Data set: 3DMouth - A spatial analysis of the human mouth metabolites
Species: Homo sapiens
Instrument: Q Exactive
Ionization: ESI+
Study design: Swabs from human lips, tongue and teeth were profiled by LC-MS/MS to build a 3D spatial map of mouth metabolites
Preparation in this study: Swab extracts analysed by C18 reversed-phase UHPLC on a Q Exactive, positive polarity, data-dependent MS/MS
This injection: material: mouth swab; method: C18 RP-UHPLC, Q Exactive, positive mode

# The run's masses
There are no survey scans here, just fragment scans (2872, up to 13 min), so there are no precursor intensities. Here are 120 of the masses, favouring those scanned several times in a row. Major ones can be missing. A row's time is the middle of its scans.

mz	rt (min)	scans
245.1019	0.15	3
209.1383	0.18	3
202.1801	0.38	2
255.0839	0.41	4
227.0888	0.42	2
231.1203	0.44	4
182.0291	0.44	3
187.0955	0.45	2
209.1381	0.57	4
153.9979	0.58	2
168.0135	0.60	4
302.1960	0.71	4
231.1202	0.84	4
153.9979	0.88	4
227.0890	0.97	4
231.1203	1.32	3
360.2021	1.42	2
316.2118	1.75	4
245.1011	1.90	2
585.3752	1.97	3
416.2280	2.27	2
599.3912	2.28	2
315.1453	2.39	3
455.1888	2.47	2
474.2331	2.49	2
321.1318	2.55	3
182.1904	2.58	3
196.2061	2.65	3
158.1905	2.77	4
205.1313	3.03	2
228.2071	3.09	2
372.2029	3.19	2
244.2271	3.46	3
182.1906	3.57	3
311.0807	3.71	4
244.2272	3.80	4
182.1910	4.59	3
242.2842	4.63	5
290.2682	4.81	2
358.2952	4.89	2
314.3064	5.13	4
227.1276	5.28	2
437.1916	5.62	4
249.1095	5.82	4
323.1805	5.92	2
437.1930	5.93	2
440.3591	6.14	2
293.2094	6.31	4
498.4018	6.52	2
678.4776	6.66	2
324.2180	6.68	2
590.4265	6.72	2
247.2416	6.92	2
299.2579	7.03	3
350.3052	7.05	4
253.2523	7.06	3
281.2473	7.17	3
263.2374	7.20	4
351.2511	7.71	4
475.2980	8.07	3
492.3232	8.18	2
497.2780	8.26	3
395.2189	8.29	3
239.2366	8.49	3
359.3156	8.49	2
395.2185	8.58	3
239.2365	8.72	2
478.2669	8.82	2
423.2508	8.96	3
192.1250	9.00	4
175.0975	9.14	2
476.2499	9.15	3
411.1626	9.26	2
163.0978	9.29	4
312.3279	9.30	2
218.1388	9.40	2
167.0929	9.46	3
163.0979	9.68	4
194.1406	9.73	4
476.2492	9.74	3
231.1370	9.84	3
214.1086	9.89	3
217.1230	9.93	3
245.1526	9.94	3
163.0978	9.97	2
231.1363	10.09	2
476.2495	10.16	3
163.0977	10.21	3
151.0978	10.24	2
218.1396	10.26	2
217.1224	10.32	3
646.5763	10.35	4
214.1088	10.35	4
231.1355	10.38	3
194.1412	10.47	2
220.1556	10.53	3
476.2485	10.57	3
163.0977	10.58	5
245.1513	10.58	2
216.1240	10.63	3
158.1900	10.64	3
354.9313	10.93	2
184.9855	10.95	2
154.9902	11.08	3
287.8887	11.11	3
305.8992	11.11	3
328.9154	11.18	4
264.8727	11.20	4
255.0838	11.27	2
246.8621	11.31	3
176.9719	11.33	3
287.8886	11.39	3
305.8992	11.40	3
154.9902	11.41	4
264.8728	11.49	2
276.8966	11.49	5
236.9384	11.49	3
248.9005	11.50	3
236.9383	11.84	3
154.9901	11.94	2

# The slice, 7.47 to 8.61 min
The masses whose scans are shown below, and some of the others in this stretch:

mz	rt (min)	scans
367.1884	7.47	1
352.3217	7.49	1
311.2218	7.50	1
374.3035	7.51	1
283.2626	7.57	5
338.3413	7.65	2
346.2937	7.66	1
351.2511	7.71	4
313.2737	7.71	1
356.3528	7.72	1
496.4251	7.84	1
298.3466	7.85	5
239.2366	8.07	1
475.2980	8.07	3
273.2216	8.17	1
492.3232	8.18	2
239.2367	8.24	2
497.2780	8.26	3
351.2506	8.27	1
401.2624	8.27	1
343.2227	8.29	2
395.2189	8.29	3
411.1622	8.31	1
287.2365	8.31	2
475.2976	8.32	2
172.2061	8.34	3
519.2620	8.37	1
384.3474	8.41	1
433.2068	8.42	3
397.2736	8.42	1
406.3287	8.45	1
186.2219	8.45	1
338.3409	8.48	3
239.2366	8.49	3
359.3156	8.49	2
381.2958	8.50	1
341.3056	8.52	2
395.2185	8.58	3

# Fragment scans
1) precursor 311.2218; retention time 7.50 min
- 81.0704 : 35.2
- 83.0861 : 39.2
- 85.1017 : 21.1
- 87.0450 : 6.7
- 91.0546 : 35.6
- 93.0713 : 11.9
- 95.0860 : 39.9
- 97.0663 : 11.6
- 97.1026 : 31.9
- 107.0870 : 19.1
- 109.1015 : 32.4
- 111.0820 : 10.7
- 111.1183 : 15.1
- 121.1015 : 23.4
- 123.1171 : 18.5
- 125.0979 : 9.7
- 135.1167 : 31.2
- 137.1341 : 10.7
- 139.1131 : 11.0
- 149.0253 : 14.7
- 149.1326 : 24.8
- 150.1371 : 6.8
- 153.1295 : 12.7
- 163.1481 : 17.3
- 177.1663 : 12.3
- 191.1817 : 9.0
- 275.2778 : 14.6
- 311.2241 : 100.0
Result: Tentative composition C18H31O4+. The call may need more than this one scan. Estimated probability 0.57.
Peak formulas, by exact mass:
  311.2241 C18H31O4+ (precursor)
  191.1817 C14H23+
  163.1481 C12H19+
  149.1326 C11H17+
  139.1131 C9H15O+
  137.1341 C10H17+
  135.1167 C10H15+
  125.0979 C8H13O+
  123.1171 C9H15+
  121.1015 C9H13+
  111.1183 C8H15+
  111.0820 C7H11O+
  109.1015 C8H13+
  107.0870 C8H11+
  97.1026 C7H13+
  97.0663 C6H9O+
  95.0860 C7H11+
  93.0713 C7H9+
  91.0546 C7H7+
  87.0450 C4H7O2+
  85.1017 C6H13+
  83.0861 C6H11+
  81.0704 C6H9+

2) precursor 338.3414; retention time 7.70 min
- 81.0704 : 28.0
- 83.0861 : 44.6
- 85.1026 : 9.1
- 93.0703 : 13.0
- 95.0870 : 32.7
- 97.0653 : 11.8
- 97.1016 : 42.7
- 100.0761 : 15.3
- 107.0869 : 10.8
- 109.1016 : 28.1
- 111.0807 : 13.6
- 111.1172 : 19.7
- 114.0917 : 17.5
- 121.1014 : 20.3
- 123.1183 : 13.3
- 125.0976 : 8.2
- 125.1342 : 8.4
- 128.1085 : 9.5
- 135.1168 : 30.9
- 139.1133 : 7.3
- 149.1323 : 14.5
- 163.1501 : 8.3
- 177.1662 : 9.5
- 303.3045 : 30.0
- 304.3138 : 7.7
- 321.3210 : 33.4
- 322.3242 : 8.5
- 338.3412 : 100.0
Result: Ion formula C22H44NO+; adduct and structure open. Estimated probability 1.00.
Peak formulas, by exact mass:
  338.3412 C22H44NO+ (precursor)
  303.3045 C22H39+ (H2O + NH3 lost)
  163.1501 C12H19+
  149.1323 C11H17+
  139.1133 C9H15O+
  135.1168 C10H15+
  128.1085 C7H14NO+
  125.1342 C9H17+
  125.0976 C8H13O+
  123.1183 C9H15+
  121.1014 C9H13+
  114.0917 C6H12NO+
  111.1172 C8H15+
  111.0807 C7H11O+
  109.1016 C8H13+
  107.0869 C8H11+
  100.0761 C5H10NO+
  97.1016 C7H13+
  97.0653 C6H9O+
  95.0870 C7H11+
  93.0703 C7H9+
  85.1026 C6H13+
  83.0861 C6H11+
  81.0704 C6H9+

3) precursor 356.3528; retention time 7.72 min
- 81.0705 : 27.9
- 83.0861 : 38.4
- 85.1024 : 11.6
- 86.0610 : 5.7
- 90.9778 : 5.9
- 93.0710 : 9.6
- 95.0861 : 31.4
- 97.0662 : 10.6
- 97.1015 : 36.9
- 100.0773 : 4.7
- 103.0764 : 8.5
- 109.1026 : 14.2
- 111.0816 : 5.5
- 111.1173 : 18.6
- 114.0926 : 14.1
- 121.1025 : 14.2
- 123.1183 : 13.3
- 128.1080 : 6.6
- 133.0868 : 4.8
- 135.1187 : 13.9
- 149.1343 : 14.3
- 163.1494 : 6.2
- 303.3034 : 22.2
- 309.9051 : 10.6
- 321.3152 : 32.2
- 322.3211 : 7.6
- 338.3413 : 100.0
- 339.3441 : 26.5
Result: Ion formula C22H46NO2+; adduct and structure open. Estimated probability 1.00. Class: Fatty Acyls.
Peak formulas, by exact mass:
  338.3413 C22H44NO+ (H2O lost)
  321.3152 C22H41O+ (H2O + NH3 lost)
  303.3034 C22H39+ (2 H2O + NH3 lost)
  163.1494 C12H19+
  149.1343 C11H17+
  135.1187 C10H15+
  128.1080 C7H14NO+
  123.1183 C9H15+
  121.1025 C9H13+
  114.0926 C6H12NO+
  111.1173 C8H15+
  111.0816 C7H11O+
  109.1026 C8H13+
  103.0764 C5H11O2+
  100.0773 C5H10NO+
  97.1015 C7H13+
  97.0662 C6H9O+
  95.0861 C7H11+
  93.0710 C7H9+
  86.0610 C4H8NO+
  85.1024 C6H13+
  83.0861 C6H11+
  81.0705 C6H9+

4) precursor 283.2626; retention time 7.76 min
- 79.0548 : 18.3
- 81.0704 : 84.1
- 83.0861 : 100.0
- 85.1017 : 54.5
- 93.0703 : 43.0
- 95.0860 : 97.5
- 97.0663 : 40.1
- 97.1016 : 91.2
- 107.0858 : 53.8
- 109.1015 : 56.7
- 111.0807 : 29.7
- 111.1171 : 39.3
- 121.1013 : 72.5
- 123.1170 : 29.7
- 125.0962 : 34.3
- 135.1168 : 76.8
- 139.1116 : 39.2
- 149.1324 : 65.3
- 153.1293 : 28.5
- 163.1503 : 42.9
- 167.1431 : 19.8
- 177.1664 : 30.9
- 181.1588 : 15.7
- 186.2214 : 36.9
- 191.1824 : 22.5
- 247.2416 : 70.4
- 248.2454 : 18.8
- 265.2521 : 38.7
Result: Ion formula C18H35O2+; adduct and structure open. Estimated probability 1.00.
Peak formulas, by exact mass:
  265.2521 C18H33O+ (H2O lost)
  247.2416 C18H31+ (2 H2O lost)
  181.1588 C12H21O+
  167.1431 C11H19O+
  153.1293 C10H17O+
  149.1324 C11H17+
  139.1116 C9H15O+
  135.1168 C10H15+
  125.0962 C8H13O+
  123.1170 C9H15+
  121.1013 C9H13+
  111.1171 C8H15+
  111.0807 C7H11O+
  109.1015 C8H13+
  107.0858 C8H11+
  97.1016 C7H13+
  97.0663 C6H9O+
  95.0860 C7H11+
  93.0703 C7H9+
  85.1017 C6H13+
  83.0861 C6H11+
  81.0704 C6H9+
  79.0548 C6H7+

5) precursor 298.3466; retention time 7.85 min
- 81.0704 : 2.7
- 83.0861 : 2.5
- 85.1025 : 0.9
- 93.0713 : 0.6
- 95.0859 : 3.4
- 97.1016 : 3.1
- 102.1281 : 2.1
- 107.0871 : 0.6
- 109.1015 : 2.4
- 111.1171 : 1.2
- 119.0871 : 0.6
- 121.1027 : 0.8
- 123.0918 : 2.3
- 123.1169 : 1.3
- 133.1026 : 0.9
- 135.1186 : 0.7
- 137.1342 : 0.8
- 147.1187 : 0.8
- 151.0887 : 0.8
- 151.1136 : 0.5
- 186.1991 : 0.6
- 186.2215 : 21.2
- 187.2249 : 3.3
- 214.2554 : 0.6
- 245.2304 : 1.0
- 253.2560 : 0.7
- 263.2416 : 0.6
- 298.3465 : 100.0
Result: Ion formula C20H44N+; adduct and structure open. Estimated probability 0.97.
Peak formulas, by exact mass:
  298.3465 C20H44N+ (precursor)
  186.2215 C12H28N+
  111.1171 C8H15+
  102.1281 C6H16N+
  97.1016 C7H13+
  85.1025 C6H13+
  83.0861 C6H11+

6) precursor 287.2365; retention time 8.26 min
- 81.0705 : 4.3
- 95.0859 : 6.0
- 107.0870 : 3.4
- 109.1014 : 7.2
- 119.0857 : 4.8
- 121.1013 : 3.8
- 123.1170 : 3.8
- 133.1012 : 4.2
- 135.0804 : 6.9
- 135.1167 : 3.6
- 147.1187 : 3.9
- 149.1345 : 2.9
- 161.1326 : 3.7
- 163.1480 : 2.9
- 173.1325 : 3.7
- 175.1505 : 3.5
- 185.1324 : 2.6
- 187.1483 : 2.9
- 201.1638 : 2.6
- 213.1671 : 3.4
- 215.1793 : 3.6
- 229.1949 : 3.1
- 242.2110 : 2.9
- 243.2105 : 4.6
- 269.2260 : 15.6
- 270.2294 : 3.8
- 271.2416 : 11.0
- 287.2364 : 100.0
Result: Ion formula C20H31O+; adduct and structure open. Estimated probability 1.00.
Peak formulas, by exact mass:
  287.2364 C20H31O+ (precursor)
  269.2260 C20H29+ (H2O lost)
  243.2105 C18H27+ (C2H4O lost)
  229.1949 C17H25+ (C3H6O lost)
  215.1793 C16H23+ (C4H8O lost)
  201.1638 C15H21+ (C5H10O lost)
  187.1483 C14H19+
  185.1324 C14H17+
  173.1325 C13H17+
  163.1480 C12H19+
  161.1326 C12H17+
  147.1187 C11H15+
  135.1167 C10H15+
  135.0804 C9H11O+
  133.1012 C10H13+
  123.1170 C9H15+
  121.1013 C9H13+
  119.0857 C9H11+
  109.1014 C8H13+
  107.0870 C8H11+
  95.0859 C7H11+
  81.0705 C6H9+

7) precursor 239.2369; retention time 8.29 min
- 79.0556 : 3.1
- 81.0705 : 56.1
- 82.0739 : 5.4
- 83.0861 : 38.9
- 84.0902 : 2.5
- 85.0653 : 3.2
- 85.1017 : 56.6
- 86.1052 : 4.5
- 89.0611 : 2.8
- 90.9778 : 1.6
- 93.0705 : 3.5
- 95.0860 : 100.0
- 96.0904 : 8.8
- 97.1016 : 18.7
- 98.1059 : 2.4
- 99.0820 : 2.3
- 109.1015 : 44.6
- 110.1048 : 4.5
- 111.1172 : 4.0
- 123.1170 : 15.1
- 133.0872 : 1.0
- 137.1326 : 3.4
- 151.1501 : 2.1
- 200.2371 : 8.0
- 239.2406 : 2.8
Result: Ion formula C16H31O+; adduct and structure open. Estimated probability 1.00.
Peak formulas, by exact mass:
  239.2406 C16H31O+ (precursor)
  123.1170 C9H15+
  111.1172 C8H15+
  109.1015 C8H13+
  97.1016 C7H13+
  95.0860 C7H11+
  85.1017 C6H13+
  83.0861 C6H11+
  81.0705 C6H9+

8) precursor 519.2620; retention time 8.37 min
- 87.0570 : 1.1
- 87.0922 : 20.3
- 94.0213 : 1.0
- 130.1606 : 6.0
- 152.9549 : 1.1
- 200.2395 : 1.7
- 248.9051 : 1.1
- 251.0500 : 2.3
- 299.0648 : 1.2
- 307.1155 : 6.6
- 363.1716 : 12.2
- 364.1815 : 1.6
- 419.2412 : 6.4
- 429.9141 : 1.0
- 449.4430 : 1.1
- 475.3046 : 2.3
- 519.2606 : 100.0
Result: Small ions: 130.1606 C8H20N+, 87.0922 C4H11N2+, 87.0570 C3H7N2O+.

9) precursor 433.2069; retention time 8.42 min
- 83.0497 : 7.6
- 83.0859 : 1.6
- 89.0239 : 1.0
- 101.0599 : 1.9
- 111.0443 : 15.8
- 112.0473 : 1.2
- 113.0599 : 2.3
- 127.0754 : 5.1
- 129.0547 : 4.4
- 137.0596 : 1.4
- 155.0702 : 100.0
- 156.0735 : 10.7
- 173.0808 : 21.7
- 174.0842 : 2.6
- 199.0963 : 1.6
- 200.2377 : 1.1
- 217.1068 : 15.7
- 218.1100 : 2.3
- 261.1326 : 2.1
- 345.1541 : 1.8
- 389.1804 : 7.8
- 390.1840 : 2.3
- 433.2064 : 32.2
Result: Tentatively 1,4,7,14,17,20-hexaoxacyclohexacosane-8,13,21,26-tetrone, O=C1CCCCC(=O)OCCOCCOC(=O)CCCCC(=O)OCCOCCO1 (C20H32O10, [M+H]+). Estimated probability 0.67.
Chance of each structure for C20H32O10 [M+H]+:
  1,4,7,14,17,20-hexaoxacyclohexacosane-8,13,21,26-tetrone, O=C1CCCCC(=O)OCCOCCOC(=O)CCCCC(=O)OCCOCCO1: 0.67
  something else: 0.33
Peak formulas, by exact mass:
  433.2064 C20H33O10+ (precursor)
  389.1804 C18H29O9+ (C2H4O lost)
  217.1068 C10H17O5+
  173.0808 C8H13O4+
  155.0702 C8H11O3+
  129.0547 C6H9O3+
  127.0754 C7H11O2+
  111.0443 C6H7O2+
  83.0497 C5H7O+

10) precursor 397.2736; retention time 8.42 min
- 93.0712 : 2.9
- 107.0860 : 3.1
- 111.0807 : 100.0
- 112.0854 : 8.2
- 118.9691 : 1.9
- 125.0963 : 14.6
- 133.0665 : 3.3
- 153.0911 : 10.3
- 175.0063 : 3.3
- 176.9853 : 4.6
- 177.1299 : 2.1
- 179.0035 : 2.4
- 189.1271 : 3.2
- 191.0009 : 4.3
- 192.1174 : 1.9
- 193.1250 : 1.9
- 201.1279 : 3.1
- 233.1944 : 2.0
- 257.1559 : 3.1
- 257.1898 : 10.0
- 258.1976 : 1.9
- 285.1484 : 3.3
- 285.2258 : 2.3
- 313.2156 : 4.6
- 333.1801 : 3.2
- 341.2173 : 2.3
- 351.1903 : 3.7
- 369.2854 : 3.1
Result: Tentatively the lipid MG 18:0 (C21H42O4, [M+K]+). Another ion of the same compound would help confirm this. Estimated probability 0.51.
Peak formulas, by exact mass:
  313.2156 C16H34KO3+ (C5H8O lost)
  153.0911 C9H13O2+
  125.0963 C8H13O+
  111.0807 C7H11O+

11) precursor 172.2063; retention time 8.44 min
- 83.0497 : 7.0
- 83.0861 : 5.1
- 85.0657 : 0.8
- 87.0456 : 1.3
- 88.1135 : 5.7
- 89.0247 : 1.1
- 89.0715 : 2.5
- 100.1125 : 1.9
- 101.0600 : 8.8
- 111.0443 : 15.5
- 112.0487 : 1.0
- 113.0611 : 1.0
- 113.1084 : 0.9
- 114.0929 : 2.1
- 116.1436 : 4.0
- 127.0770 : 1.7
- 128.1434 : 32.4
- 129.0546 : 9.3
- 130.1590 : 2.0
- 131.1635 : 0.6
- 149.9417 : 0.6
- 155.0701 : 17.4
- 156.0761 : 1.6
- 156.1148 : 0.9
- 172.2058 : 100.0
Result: Tentative composition C11H26N+. A better scan would help confirm this.

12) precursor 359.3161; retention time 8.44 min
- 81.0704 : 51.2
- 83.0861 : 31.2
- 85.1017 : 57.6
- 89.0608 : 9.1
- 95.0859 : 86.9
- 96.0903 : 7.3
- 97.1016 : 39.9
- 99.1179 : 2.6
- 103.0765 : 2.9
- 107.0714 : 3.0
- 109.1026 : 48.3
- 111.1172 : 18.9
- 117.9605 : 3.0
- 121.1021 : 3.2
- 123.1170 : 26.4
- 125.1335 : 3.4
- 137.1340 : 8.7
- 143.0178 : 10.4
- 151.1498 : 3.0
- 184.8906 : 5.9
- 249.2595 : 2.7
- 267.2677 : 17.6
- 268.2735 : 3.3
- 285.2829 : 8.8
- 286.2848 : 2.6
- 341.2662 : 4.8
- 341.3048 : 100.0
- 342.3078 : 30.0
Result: Comes out with scan 10, and together they fit one molecule, C21H42O4, as [M+K]+ there and [M+H]+ here. Tentative: MG 18:0 (C21H42O4, [M+H]+).
Peak formulas, by exact mass:
  341.3048 C21H41O3+ (H2O lost)
  267.2677 C18H35O+ (C3H8O3 lost)
  249.2595 C18H33+
  151.1498 C11H19+
  137.1340 C10H17+
  125.1335 C9H17+
  123.1170 C9H15+
  121.1021 C9H13+
  111.1172 C8H15+
  109.1026 C8H13+
  103.0765 C5H11O2+
  99.1179 C7H15+
  97.1016 C7H13+
  95.0859 C7H11+
  85.1017 C6H13+
  83.0861 C6H11+
  81.0704 C6H9+

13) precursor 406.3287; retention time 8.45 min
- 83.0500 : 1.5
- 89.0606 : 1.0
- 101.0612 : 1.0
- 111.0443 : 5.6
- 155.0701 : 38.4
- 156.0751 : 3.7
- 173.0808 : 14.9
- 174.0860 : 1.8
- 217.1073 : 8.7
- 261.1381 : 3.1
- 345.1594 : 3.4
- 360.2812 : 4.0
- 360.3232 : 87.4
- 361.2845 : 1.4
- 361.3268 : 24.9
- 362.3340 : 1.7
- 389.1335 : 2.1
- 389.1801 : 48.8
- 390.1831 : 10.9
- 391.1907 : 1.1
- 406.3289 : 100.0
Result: Ion C23H45NNaO3+, likely [M+Na]+ of C23H45NO3; structure open. Another ion of the same compound would help confirm this. Estimated probability 0.77.
Peak formulas, by exact mass:
  406.3289 C23H45NNaO3+ (precursor)
  360.3232 C22H43NNaO+ (CH2O2 lost)
  155.0701 C8H11O3+
  111.0443 C6H7O2+

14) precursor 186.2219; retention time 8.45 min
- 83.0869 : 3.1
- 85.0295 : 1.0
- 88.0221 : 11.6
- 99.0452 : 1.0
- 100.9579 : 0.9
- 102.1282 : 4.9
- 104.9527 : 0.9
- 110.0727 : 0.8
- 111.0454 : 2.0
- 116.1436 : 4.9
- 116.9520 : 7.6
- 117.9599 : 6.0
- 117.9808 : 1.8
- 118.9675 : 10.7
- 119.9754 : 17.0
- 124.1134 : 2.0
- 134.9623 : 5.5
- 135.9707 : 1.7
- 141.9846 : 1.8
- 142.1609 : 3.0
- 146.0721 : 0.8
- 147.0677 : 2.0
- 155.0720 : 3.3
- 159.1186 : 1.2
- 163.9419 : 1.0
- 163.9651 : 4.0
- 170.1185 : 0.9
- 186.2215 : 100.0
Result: Tentative composition C12H28N+. A better scan would help confirm this.

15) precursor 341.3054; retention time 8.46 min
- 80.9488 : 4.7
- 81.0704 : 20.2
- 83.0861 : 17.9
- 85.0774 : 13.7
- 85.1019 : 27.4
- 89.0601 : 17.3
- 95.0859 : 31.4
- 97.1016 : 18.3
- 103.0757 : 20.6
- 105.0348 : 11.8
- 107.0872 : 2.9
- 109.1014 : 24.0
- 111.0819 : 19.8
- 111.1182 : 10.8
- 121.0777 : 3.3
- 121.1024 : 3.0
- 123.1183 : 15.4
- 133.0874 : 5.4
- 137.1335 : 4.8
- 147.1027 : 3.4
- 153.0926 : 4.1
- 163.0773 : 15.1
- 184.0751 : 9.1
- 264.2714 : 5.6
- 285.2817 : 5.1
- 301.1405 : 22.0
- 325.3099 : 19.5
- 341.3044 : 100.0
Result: Tentative composition C21H41O3+. Estimated probability 0.87.
Chance of each structure for C21H40O3 [M+H]+:
  Glycidyl stearate, CCCCCCCCCCCCCCCCCC(=O)OCC1CO1: 0.07
  something else: 0.93
Peak formulas, by exact mass:
  341.3044 C21H41O3+ (precursor)
  285.2817 C18H37O2+ (C3H4O lost)
  153.0926 C9H13O2+
  147.1027 C7H15O3+
  137.1335 C10H17+
  123.1183 C9H15+
  121.1024 C9H13+
  111.1182 C8H15+
  111.0819 C7H11O+
  109.1014 C8H13+
  107.0872 C8H11+
  103.0757 C5H11O2+
  97.1016 C7H13+
  95.0859 C7H11+
  85.1019 C6H13+
  83.0861 C6H11+
  81.0704 C6H9+

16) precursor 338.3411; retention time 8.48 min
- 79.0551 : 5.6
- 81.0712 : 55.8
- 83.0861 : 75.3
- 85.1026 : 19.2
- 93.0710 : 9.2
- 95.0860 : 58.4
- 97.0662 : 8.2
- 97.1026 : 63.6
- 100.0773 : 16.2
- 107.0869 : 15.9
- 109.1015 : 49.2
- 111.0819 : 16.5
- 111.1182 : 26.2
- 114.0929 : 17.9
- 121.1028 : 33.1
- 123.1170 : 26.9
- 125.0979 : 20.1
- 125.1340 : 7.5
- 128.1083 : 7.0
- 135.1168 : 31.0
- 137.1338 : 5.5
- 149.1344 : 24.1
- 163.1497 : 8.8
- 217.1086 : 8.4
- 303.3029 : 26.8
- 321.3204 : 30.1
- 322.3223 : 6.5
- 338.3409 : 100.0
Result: Ion C22H44NO+, likely [M+H]+ of C22H43NO; structure open. Estimated probability 0.96.
Peak formulas, by exact mass:
  338.3409 C22H44NO+ (precursor)
  163.1497 C12H19+
  149.1344 C11H17+
  137.1338 C10H17+
  135.1168 C10H15+
  128.1083 C7H14NO+
  125.1340 C9H17+
  125.0979 C8H13O+
  123.1170 C9H15+
  121.1028 C9H13+
  114.0929 C6H12NO+
  111.1182 C8H15+
  111.0819 C7H11O+
  109.1015 C8H13+
  107.0869 C8H11+
  100.0773 C5H10NO+
  97.1026 C7H13+
  97.0662 C6H9O+
  95.0860 C7H11+
  93.0710 C7H9+
  85.1026 C6H13+
  83.0861 C6H11+
  81.0712 C6H9+
  79.0551 C6H7+

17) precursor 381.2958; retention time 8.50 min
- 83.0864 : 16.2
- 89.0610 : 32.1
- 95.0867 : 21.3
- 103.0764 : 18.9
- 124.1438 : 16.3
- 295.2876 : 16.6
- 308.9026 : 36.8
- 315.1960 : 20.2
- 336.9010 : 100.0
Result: Tentative composition C21H42NaO4+. A better scan would help confirm this.

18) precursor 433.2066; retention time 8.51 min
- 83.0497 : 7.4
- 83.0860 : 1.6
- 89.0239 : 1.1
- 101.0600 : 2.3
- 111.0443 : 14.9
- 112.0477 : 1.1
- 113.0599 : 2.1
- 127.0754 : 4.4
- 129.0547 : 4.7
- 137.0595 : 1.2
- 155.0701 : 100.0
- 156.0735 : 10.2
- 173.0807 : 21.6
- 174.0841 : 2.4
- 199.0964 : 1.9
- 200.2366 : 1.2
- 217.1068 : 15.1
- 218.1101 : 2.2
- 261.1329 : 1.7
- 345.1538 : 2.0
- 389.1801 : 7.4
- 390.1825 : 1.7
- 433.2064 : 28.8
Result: Tentatively 1,4,7,14,17,20-hexaoxacyclohexacosane-8,13,21,26-tetrone, O=C1CCCCC(=O)OCCOCCOC(=O)CCCCC(=O)OCCOCCO1 (C20H32O10, [M+H]+). Estimated probability 0.67.
Chance of each structure for C20H32O10 [M+H]+:
  1,4,7,14,17,20-hexaoxacyclohexacosane-8,13,21,26-tetrone, O=C1CCCCC(=O)OCCOCCOC(=O)CCCCC(=O)OCCOCCO1: 0.67
  something else: 0.33
Peak formulas, by exact mass:
  433.2064 C20H33O10+ (precursor)
  389.1801 C18H29O9+ (C2H4O lost)
  217.1068 C10H17O5+
  173.0807 C8H13O4+
  155.0701 C8H11O3+
  129.0547 C6H9O3+
  127.0754 C7H11O2+
  111.0443 C6H7O2+
  83.0497 C5H7O+

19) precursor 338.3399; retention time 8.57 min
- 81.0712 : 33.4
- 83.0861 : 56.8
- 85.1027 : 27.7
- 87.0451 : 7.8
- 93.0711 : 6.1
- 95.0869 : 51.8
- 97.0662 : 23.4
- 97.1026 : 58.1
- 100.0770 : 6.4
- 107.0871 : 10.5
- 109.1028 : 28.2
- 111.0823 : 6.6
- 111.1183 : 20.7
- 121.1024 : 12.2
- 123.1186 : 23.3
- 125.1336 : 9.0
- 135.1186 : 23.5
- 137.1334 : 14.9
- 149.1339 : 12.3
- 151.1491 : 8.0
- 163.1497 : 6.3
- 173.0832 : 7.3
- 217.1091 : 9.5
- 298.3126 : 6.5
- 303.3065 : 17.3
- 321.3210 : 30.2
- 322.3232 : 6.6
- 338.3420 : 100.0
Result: Ion C22H44NO+, likely [M+H]+ of C22H43NO; structure open. Estimated probability 0.95.
Peak formulas, by exact mass:
  338.3420 C22H44NO+ (precursor)
  303.3065 C22H39+ (H2O + NH3 lost)
  298.3126 C19H40NO+ (C3H4 lost)
  163.1497 C12H19+
  151.1491 C11H19+
  149.1339 C11H17+
  137.1334 C10H17+
  135.1186 C10H15+
  125.1336 C9H17+
  123.1186 C9H15+
  121.1024 C9H13+
  111.1183 C8H15+
  111.0823 C7H11O+
  109.1028 C8H13+
  107.0871 C8H11+
  100.0770 C5H10NO+
  97.1026 C7H13+
  97.0662 C6H9O+
  95.0869 C7H11+
  93.0711 C7H9+
  85.1027 C6H13+
  83.0861 C6H11+
  81.0712 C6H9+

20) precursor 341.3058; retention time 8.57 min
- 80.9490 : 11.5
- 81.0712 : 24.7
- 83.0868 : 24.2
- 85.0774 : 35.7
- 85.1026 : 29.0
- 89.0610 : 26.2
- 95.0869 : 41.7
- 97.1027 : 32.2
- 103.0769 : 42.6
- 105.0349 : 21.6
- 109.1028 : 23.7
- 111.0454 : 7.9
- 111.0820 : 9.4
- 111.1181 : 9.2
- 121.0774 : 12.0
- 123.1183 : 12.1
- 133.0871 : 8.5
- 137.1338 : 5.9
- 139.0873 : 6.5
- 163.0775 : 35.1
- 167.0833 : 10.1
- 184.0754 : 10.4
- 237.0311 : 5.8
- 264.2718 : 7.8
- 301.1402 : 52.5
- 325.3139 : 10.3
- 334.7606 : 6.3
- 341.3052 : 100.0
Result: Tentative composition C21H41O3+. A better scan would help confirm this. Estimated probability 0.82.
Peak formulas, by exact mass:
  341.3052 C21H41O3+ (precursor)
  137.1338 C10H17+
  123.1183 C9H15+
  111.1181 C8H15+
  111.0820 C7H11O+
  111.0454 C6H7O2+
  109.1028 C8H13+
  103.0769 C5H11O2+
  97.1027 C7H13+
  95.0869 C7H11+
  85.1026 C6H13+
  83.0868 C6H11+
  81.0712 C6H9+

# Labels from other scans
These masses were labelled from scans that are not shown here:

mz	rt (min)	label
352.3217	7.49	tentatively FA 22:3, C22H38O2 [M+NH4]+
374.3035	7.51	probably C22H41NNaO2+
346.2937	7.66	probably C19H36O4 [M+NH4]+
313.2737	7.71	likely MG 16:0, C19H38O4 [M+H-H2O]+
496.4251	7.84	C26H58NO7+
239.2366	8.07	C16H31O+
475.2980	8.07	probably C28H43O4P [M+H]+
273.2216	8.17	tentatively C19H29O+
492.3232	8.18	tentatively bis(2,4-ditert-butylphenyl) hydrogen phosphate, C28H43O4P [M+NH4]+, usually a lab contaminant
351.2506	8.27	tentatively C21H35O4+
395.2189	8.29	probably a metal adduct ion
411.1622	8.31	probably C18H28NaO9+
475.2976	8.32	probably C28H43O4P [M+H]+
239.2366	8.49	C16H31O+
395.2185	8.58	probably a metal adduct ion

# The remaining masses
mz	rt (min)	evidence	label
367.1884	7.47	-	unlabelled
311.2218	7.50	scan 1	tentatively C18H31O4+
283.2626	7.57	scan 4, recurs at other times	C18H35O2+ (perhaps background, or a peak's tail)
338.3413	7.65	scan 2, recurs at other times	C22H44NO+ (perhaps background, or a peak's tail)
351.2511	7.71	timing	probably [M+Na]+ of the molecule that gives 346.2937 (C19H36O4)
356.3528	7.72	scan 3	C22H46NO2+
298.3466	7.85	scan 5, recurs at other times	C20H44N+ (perhaps background, or a peak's tail)
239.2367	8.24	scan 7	C16H31O+
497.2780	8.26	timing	probably [M+Na]+ of the molecule that gives 492.3232 (C28H43O4P), usually a lab contaminant
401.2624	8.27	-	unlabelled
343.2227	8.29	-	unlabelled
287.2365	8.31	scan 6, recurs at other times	C20H31O+ (perhaps background, or a peak's tail)
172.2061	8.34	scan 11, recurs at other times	tentatively C11H26N+ (perhaps background, or a peak's tail)
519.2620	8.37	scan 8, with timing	probably [M+2Na-H]+ of the molecule that gives 475.2976 (C28H43O4P)
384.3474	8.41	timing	probably [M+H]+ of the molecule that gives 406.3287 (C23H45NO3)
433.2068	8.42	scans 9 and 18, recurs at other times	tentatively 1,4,7,14,17,20-hexaoxacyclohexacosane-8,13,21,26-tetrone, C20H32O10 [M+H]+, usually a lab contaminant (perhaps background, or a peak's tail)
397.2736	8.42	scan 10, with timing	probably [M+K]+ of the molecule that gives 359.3156 (tentatively MG 18:0 or an isomer)
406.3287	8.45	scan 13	probably C23H45NO3 [M+Na]+
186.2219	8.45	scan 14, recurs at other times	tentatively C12H28N+ (perhaps background, or a peak's tail)
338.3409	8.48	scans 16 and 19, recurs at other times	probably C22H43NO [M+H]+ (perhaps background, or a peak's tail)
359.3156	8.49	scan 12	tentatively MG 18:0 or an isomer, C21H42O4 [M+H]+
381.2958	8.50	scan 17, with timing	probably [M+Na]+ of the molecule that gives 359.3156 (tentatively MG 18:0 or an isomer)
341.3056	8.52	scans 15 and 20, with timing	probably [M+H-H2O]+ of the molecule that gives 359.3156 (tentatively MG 18:0 or an isomer)

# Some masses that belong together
- At 7.66 min, 2 masses probably come from one molecule, C19H36O4: 346.2937 [M+NH4]+ and 351.2511 [M+Na]+.
- At 8.18 min, 2 masses probably come from one molecule, tentatively bis(2,4-ditert-butylphenyl) hydrogen phosphate (C28H43O4P), usually a lab contaminant: 492.3232 [M+NH4]+ and 497.2780 [M+Na]+.
- At 8.32 min, 2 masses probably come from one molecule, C28H43O4P: 475.2976 [M+H]+ and 519.2620 [M+2Na-H]+.
- At 8.45 min, 2 masses probably come from one molecule, C23H45NO3: 406.3287 [M+Na]+ and 384.3474 [M+H]+.
- At 8.49 min, 4 masses probably come from one molecule, tentatively MG 18:0 or an isomer (C21H42O4): 359.3156 [M+H]+, 381.2958 [M+Na]+, 397.2736 [M+K]+ and 341.3056 [M+H-H2O]+.